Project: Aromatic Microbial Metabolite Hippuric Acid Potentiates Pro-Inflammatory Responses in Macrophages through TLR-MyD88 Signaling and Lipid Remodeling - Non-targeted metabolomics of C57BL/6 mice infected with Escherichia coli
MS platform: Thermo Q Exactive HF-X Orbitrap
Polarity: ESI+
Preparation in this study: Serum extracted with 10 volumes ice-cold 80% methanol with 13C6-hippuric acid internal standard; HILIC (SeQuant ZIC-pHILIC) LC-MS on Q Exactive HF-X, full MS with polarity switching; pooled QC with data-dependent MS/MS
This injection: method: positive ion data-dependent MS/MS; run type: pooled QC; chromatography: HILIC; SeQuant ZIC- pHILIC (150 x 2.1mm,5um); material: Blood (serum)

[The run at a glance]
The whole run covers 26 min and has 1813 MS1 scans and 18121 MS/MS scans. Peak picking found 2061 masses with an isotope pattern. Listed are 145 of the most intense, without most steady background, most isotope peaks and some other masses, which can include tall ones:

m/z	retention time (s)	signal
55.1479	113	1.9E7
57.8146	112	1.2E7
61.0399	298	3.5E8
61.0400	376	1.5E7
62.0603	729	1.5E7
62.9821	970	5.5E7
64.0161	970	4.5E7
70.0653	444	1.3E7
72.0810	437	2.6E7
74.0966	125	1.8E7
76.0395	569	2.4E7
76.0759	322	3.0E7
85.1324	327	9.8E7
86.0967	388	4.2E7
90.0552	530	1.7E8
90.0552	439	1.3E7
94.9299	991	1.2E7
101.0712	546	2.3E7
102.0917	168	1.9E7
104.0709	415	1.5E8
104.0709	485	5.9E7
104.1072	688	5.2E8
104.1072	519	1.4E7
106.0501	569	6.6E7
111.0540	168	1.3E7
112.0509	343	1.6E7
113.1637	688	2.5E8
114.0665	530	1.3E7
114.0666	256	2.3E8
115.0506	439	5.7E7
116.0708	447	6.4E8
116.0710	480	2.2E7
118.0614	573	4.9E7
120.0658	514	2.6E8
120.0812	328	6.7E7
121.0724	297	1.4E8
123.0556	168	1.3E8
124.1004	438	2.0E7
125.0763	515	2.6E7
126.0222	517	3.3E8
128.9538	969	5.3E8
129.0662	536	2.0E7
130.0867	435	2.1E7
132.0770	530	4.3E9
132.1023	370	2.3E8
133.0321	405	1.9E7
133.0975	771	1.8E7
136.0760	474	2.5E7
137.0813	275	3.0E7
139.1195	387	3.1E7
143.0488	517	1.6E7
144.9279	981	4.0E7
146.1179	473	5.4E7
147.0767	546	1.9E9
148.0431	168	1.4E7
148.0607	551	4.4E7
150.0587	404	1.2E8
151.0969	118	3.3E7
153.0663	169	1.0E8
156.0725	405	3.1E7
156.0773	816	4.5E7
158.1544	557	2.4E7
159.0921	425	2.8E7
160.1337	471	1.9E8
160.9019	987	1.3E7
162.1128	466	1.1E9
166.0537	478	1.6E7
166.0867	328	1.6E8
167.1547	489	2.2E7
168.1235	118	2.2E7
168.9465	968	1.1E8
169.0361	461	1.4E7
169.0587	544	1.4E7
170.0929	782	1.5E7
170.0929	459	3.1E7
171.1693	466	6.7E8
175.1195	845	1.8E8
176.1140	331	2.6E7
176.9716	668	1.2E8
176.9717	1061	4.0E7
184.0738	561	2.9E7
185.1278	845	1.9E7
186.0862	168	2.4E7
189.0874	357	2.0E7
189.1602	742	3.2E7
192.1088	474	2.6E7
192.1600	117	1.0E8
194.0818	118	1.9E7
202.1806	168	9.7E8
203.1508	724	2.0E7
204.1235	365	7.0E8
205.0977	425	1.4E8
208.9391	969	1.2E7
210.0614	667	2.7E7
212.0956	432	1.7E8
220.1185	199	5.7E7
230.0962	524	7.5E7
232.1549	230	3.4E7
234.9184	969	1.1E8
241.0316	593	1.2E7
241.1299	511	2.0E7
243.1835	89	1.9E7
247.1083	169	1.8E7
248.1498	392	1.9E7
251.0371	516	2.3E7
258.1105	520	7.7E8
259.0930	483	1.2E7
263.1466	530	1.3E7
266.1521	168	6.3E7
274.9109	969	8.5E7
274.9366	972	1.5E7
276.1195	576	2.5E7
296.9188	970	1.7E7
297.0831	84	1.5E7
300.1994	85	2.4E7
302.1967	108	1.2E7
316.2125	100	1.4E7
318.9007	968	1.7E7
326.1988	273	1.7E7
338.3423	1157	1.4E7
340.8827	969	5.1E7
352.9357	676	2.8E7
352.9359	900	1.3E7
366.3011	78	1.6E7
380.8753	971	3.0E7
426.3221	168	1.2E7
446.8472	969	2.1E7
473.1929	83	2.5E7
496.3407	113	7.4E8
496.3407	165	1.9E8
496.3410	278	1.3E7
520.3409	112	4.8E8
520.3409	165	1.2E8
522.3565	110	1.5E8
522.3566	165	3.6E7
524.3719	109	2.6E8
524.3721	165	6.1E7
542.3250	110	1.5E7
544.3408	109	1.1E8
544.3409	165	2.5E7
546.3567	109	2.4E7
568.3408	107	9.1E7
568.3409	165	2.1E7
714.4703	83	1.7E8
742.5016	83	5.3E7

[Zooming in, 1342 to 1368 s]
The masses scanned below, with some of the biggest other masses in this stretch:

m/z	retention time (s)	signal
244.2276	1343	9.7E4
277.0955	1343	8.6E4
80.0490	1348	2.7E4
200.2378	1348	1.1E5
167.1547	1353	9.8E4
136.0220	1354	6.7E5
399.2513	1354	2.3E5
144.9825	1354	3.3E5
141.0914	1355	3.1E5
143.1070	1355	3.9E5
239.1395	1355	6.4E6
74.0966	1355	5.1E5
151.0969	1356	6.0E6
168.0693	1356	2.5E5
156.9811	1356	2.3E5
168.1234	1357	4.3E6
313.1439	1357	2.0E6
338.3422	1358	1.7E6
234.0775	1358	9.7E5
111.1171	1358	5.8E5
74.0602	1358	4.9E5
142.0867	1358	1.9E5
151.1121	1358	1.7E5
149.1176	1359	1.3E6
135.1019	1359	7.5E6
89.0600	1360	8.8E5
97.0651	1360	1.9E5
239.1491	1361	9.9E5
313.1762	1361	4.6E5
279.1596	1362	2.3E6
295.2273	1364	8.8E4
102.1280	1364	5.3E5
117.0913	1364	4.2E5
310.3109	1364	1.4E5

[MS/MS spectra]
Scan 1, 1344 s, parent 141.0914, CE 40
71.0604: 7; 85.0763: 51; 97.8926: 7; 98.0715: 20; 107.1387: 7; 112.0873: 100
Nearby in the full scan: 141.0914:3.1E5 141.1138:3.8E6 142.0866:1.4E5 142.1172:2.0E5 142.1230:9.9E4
Ion C8H13O2+, likely [M+H]+ of C8H12O2; structure open. The spectrum may be mixed.

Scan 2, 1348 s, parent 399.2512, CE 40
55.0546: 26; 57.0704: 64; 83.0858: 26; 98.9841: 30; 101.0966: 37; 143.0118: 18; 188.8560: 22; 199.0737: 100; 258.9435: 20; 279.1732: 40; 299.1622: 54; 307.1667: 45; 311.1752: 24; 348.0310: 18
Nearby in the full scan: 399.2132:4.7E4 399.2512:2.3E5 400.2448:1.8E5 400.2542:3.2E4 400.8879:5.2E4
Assigned product ions: 299.1622 C12H28O6P+, 199.0737 C6H16O5P+, 57.0704 C4H9+. [M+H]+ of C18H39O7P: Tri(butoxyethyl)phosphate, CCCCOCCOP(=O)(OCCOCCCC)OCCOCCCC, or an isomer much like it. Confidence 0.91. Likely class: Organic phosphoric acids and derivatives.
Ranked candidates for C18H39O7P [M+H]+:
46% Tri(butoxyethyl)phosphate, CCCCOCCOP(=O)(OCCOCCCC)OCCOCCCC
54% other

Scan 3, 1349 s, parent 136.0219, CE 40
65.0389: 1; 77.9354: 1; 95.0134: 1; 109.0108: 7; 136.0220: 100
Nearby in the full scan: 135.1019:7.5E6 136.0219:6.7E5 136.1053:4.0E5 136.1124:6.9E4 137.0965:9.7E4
Fragment formulas: 109.0108 C6H5S+, 65.0389 C5H5+. Composition C7H6NS+; not identified further. Confidence 0.94.

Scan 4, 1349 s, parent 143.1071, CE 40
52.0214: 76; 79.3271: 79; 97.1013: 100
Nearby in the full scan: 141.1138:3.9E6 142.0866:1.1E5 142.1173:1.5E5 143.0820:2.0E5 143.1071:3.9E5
Precursor loses CH2O2 to 97.1013. Composition C8H15O2+; not identified further. A better scan would help confirm this.

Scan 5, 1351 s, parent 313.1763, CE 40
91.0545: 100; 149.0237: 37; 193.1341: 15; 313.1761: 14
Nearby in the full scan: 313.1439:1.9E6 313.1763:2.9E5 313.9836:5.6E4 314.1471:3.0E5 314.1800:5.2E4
Formula candidates: C15H25N2O5+, score 0.96. Top candidate: [M+H]+ of C15H24N2O5. Under C15H25N2O5+: assigned ions: 193.1341 C11H17N2O+, 149.0237 C8H5O3+, 91.0545 C7H7+. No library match. The spectrum may be mixed.

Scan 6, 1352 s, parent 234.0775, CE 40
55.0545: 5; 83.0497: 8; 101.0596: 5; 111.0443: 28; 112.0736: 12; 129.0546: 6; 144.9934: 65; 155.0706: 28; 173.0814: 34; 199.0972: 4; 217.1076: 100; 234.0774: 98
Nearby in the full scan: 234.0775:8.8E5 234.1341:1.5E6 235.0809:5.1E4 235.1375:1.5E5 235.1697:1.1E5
Fragments: 144.9934 C3H6NaO3S+, 129.0546 C6H9O3+, 112.0736 C4H11NNaO+, 111.0443 C6H7O2+, 101.0596 C5H9O2+, 83.0497 C5H7O+. Tentative composition C7H17NNaO4S+. The spectrum may be mixed.

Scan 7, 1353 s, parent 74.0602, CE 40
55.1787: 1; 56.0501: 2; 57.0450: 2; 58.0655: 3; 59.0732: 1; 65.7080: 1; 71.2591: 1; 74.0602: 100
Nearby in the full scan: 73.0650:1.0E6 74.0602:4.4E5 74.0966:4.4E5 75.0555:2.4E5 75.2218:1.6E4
Precursor loses H2O to 56.0501. Ion C3H8NO+, likely [M+H]+ of C3H7NO; structure open. The spectrum may be mixed.

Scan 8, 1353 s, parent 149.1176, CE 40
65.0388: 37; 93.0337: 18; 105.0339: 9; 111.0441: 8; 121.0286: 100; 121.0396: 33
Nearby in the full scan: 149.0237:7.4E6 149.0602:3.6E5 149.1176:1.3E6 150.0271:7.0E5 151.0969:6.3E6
Tentative composition C7H17O3+. The spectrum may be mixed.

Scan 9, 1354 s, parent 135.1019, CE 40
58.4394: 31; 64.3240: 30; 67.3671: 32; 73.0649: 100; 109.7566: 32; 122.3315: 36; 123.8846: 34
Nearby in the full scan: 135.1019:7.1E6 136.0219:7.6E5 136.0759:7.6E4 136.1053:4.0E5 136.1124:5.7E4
Composition C6H15O3+; not identified further. A better scan would help confirm this. Much of the strong signal is not assigned to this ion.

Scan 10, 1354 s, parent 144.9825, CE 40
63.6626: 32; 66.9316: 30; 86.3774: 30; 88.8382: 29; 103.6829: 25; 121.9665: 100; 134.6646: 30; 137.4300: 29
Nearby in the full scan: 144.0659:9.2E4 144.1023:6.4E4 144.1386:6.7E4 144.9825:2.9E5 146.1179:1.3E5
Reads as inorganic or metal-containing ion. A better scan would help confirm this. Confidence 0.78.

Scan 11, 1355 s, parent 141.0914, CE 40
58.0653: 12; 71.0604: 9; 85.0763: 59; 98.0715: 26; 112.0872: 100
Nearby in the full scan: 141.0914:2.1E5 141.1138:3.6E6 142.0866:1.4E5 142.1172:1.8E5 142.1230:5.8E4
Ion C8H13O2+, likely [M+H]+ of C8H12O2; structure open. The spectrum may be mixed.

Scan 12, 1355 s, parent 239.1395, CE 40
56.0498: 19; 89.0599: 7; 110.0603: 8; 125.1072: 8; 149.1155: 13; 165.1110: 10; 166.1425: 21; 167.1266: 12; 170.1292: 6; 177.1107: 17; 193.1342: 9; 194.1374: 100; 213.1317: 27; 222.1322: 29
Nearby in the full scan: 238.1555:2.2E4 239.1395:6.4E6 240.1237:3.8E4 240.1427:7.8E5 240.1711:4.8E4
Tentative composition C12H19N2O3+. Another ion of the same compound would help confirm this. Much of the strong signal is not assigned to this ion.

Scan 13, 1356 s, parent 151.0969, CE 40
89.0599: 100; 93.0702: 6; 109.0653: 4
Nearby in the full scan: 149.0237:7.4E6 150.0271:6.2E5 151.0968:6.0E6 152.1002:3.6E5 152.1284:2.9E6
Tentatively Triethylene glycol, OCCOCCOCCO or a related isomer (C6H14O4, [M+H]+). Confidence 0.51. Likely class: Organooxygen compounds.
Ranked candidates for C6H14O4 [M+H]+:
45% Triethylene glycol, OCCOCCOCCO
55% other

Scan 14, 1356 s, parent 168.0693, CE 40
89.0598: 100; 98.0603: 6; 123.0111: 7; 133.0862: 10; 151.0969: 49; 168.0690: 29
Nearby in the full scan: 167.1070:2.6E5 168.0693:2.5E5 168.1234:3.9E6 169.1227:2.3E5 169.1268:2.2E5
Small ions: 89.0598 C4H9O2+. No confident formula. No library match. The spectrum may be mixed.

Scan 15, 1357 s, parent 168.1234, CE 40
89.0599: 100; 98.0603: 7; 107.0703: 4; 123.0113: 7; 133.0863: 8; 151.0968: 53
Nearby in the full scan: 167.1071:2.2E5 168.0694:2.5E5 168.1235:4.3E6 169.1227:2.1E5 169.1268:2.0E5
Precursor loses NH3 to 151.0968. Assigned product ions: 151.0968 C6H15O4+, 133.0863 C6H13O3+, 107.0703 C4H11O3+, 89.0599 C4H9O2+. Tentatively Triethylene glycol, OCCOCCOCCO or a related isomer (C6H14O4, [M+NH4]+). Confidence 0.52. Likely class: Organooxygen compounds.
Ranked candidates for C6H14O4 [M+NH4]+:
49% Triethylene glycol, OCCOCCOCCO
51% other

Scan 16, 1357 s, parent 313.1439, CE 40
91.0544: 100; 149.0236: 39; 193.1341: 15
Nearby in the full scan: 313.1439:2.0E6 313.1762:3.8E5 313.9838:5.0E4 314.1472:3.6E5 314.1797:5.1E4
Tentative composition C19H21O4+. Another ion of the same compound would help confirm this. Confidence 0.65.

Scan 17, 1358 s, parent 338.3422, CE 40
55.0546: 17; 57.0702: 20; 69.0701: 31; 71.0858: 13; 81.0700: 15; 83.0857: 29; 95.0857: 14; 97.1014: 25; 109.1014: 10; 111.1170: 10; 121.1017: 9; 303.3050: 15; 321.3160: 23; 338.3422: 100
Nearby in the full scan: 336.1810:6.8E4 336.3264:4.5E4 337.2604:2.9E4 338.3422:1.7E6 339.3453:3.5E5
Precursor loses NH3 to 321.3160, H2O + NH3 to 303.3050. Ion C22H44NO+, likely [M+H]+ of C22H43NO; structure open. Confidence 0.94. Likely class: Fatty Acyls.

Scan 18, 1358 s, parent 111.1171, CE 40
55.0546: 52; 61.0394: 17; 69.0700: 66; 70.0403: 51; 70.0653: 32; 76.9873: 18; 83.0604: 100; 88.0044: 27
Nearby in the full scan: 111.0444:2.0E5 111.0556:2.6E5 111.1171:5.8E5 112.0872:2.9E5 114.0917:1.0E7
Precursor loses C3H6 to 69.0700, C4H8 to 55.0546. Small ions: 69.0700 C5H9+, 55.0546 C4H7+. No confident formula. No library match. The spectrum may be mixed.

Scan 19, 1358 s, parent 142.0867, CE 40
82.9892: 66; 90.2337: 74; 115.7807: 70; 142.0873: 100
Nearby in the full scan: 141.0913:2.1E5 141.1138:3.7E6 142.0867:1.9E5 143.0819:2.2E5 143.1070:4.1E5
Tentative composition C7H12NO2+. Another ion of the same compound would help confirm this. Much of the strong signal is not assigned to this ion. The spectrum may be mixed.

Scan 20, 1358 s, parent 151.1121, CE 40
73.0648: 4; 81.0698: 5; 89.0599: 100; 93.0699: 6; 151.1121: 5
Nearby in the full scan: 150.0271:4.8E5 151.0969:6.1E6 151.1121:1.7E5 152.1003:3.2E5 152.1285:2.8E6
Assigned ions: 93.0699 C7H9+, 81.0698 C6H9+. Composition C10H15O+; not identified further. Much of the strong signal is not assigned to this ion. The spectrum may be mixed.

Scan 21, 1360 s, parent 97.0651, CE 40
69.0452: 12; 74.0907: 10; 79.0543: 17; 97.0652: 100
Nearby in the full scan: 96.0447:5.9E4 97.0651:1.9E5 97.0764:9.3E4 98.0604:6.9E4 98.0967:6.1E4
Precursor loses H2O to 79.0543. Ion C6H9O+, likely [M+H]+ of C6H8O; structure open.

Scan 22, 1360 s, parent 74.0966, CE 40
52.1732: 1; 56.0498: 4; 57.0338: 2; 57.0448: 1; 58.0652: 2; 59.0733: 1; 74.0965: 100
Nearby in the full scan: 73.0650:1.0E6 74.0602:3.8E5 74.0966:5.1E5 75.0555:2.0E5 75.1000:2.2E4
Tentative composition C4H12N+. Possibly formed in the source.

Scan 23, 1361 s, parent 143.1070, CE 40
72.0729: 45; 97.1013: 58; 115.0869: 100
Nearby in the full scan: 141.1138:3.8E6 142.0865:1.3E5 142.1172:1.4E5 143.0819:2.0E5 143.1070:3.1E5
Precursor loses CH2O2 to 97.1013. Ion C8H15O2+, likely [M+H]+ of C8H14O2; structure open. The spectrum may be mixed.

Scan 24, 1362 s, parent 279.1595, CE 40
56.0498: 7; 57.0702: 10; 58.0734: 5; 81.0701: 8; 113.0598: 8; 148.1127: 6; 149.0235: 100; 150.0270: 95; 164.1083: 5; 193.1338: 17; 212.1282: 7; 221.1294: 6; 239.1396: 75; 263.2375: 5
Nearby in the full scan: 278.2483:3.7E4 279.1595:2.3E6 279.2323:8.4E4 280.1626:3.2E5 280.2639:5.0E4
Fragment formulas: 149.0235 C8H5O3+, 113.0598 C6H9O2+, 57.0702 C4H9+. Ion C16H23O4+, likely [M+H]+ of C16H22O4; structure open. Much of the strong signal is not assigned to this ion.

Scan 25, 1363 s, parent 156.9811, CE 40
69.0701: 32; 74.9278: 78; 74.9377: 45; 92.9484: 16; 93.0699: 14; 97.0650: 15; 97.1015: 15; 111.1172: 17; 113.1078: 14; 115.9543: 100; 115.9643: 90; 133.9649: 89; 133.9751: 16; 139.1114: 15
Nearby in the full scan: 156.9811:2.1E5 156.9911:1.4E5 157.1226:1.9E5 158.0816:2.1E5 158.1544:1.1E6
No confident formula. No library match. The spectrum may be mixed.

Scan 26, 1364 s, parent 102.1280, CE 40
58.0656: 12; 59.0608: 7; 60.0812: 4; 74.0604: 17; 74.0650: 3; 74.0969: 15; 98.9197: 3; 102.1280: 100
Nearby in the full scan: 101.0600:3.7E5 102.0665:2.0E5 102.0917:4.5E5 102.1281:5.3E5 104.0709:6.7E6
Precursor loses C2H4 to 74.0969. Peaks explained: 74.0969 C4H12N+, 60.0812 C3H10N+, 58.0656 C3H8N+. Composition C6H16N+; not identified further. Confidence 1.00. Likely class: Organonitrogen compounds. The spectrum may be mixed.

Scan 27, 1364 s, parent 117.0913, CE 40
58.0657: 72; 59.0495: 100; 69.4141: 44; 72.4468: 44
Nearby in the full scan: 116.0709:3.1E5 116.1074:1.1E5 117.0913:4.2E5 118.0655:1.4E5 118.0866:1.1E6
Composition C6H13O2+; not identified further. A better scan would help confirm this.

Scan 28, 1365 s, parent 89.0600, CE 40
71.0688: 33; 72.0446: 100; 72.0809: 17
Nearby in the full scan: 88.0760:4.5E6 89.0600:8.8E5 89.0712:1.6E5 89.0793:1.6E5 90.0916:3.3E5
Tentative composition C4H9O2+. Possibly formed in the source.

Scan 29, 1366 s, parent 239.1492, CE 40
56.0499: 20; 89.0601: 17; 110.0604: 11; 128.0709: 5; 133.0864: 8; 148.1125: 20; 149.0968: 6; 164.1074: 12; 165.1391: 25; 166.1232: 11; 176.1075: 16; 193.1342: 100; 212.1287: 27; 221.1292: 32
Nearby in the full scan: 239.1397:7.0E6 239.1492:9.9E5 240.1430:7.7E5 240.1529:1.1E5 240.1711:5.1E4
Small ions: 166.1232 C10H16NO+, 165.1391 C10H17N2+, 164.1074 C10H14NO+, 89.0601 C4H9O2+, 56.0499 C3H6N+. No confident formula. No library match. The spectrum may be mixed.

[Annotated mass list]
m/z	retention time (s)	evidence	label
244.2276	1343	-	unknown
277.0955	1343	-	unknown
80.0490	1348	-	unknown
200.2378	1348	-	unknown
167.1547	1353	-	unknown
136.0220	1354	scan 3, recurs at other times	C7H6NS+ (perhaps background, or a peak's tail)
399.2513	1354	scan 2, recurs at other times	Tri(butoxyethyl)phosphate or an isomer, C18H39O7P [M+H]+, usually a lab contaminant (perhaps background, or a peak's tail)
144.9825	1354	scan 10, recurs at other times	probably an inorganic or metal-containing ion (perhaps background, or a peak's tail)
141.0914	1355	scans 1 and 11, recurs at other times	probably C8H12O2 [M+H]+ (the spectrum may be mixed) (perhaps background, or a peak's tail)
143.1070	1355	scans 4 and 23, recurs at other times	probably C8H14O2 [M+H]+ (the spectrum may be mixed) (perhaps background, or a peak's tail)
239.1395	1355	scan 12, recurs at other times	tentatively C12H19N2O3+ (the spectrum may be mixed) (perhaps background, or a peak's tail)
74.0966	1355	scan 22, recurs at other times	tentatively C4H12N+ (perhaps background, or a peak's tail)
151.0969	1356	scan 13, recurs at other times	tentatively Triethylene glycol or an isomer, C6H14O4 [M+H]+, usually a lab contaminant (perhaps background, or a peak's tail)
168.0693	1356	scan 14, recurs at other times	unknown (perhaps background, or a peak's tail)
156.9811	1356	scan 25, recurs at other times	unknown (perhaps background, or a peak's tail)
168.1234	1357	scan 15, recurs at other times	tentatively Triethylene glycol or an isomer, C6H14O4 [M+NH4]+, usually a lab contaminant (perhaps background, or a peak's tail)
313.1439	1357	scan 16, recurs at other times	tentatively C19H21O4+ (perhaps background, or a peak's tail)
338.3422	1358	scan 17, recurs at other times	probably C22H43NO [M+H]+ (perhaps background, or a peak's tail)
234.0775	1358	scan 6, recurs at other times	tentatively C7H17NNaO4S+ (the spectrum may be mixed) (perhaps background, or a peak's tail)
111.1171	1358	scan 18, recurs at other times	unknown (perhaps background, or a peak's tail)
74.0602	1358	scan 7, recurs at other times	probably C3H7NO [M+H]+ (the spectrum may be mixed) (perhaps background, or a peak's tail)
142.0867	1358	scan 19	tentatively C7H12NO2+ (the spectrum may be mixed)
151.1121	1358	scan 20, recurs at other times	probably C10H15O+ (the spectrum may be mixed) (perhaps background, or a peak's tail)
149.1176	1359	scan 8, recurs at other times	tentatively C7H17O3+ (the spectrum may be mixed) (perhaps background, or a peak's tail)
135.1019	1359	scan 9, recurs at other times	probably C6H15O3+ (the spectrum may be mixed) (perhaps background, or a peak's tail)
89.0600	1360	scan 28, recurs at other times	tentatively C4H9O2+ (perhaps background, or a peak's tail)
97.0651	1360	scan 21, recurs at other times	probably C6H8O [M+H]+ (perhaps background, or a peak's tail)
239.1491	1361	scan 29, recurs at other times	unknown (perhaps background, or a peak's tail)
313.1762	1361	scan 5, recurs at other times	unknown (perhaps background, or a peak's tail)
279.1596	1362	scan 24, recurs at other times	probably C16H22O4 [M+H]+ (the spectrum may be mixed) (perhaps background, or a peak's tail)
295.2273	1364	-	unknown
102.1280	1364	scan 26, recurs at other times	C6H16N+ (the spectrum may be mixed) (perhaps background, or a peak's tail)
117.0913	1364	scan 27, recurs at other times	probably C6H13O2+ (perhaps background, or a peak's tail)
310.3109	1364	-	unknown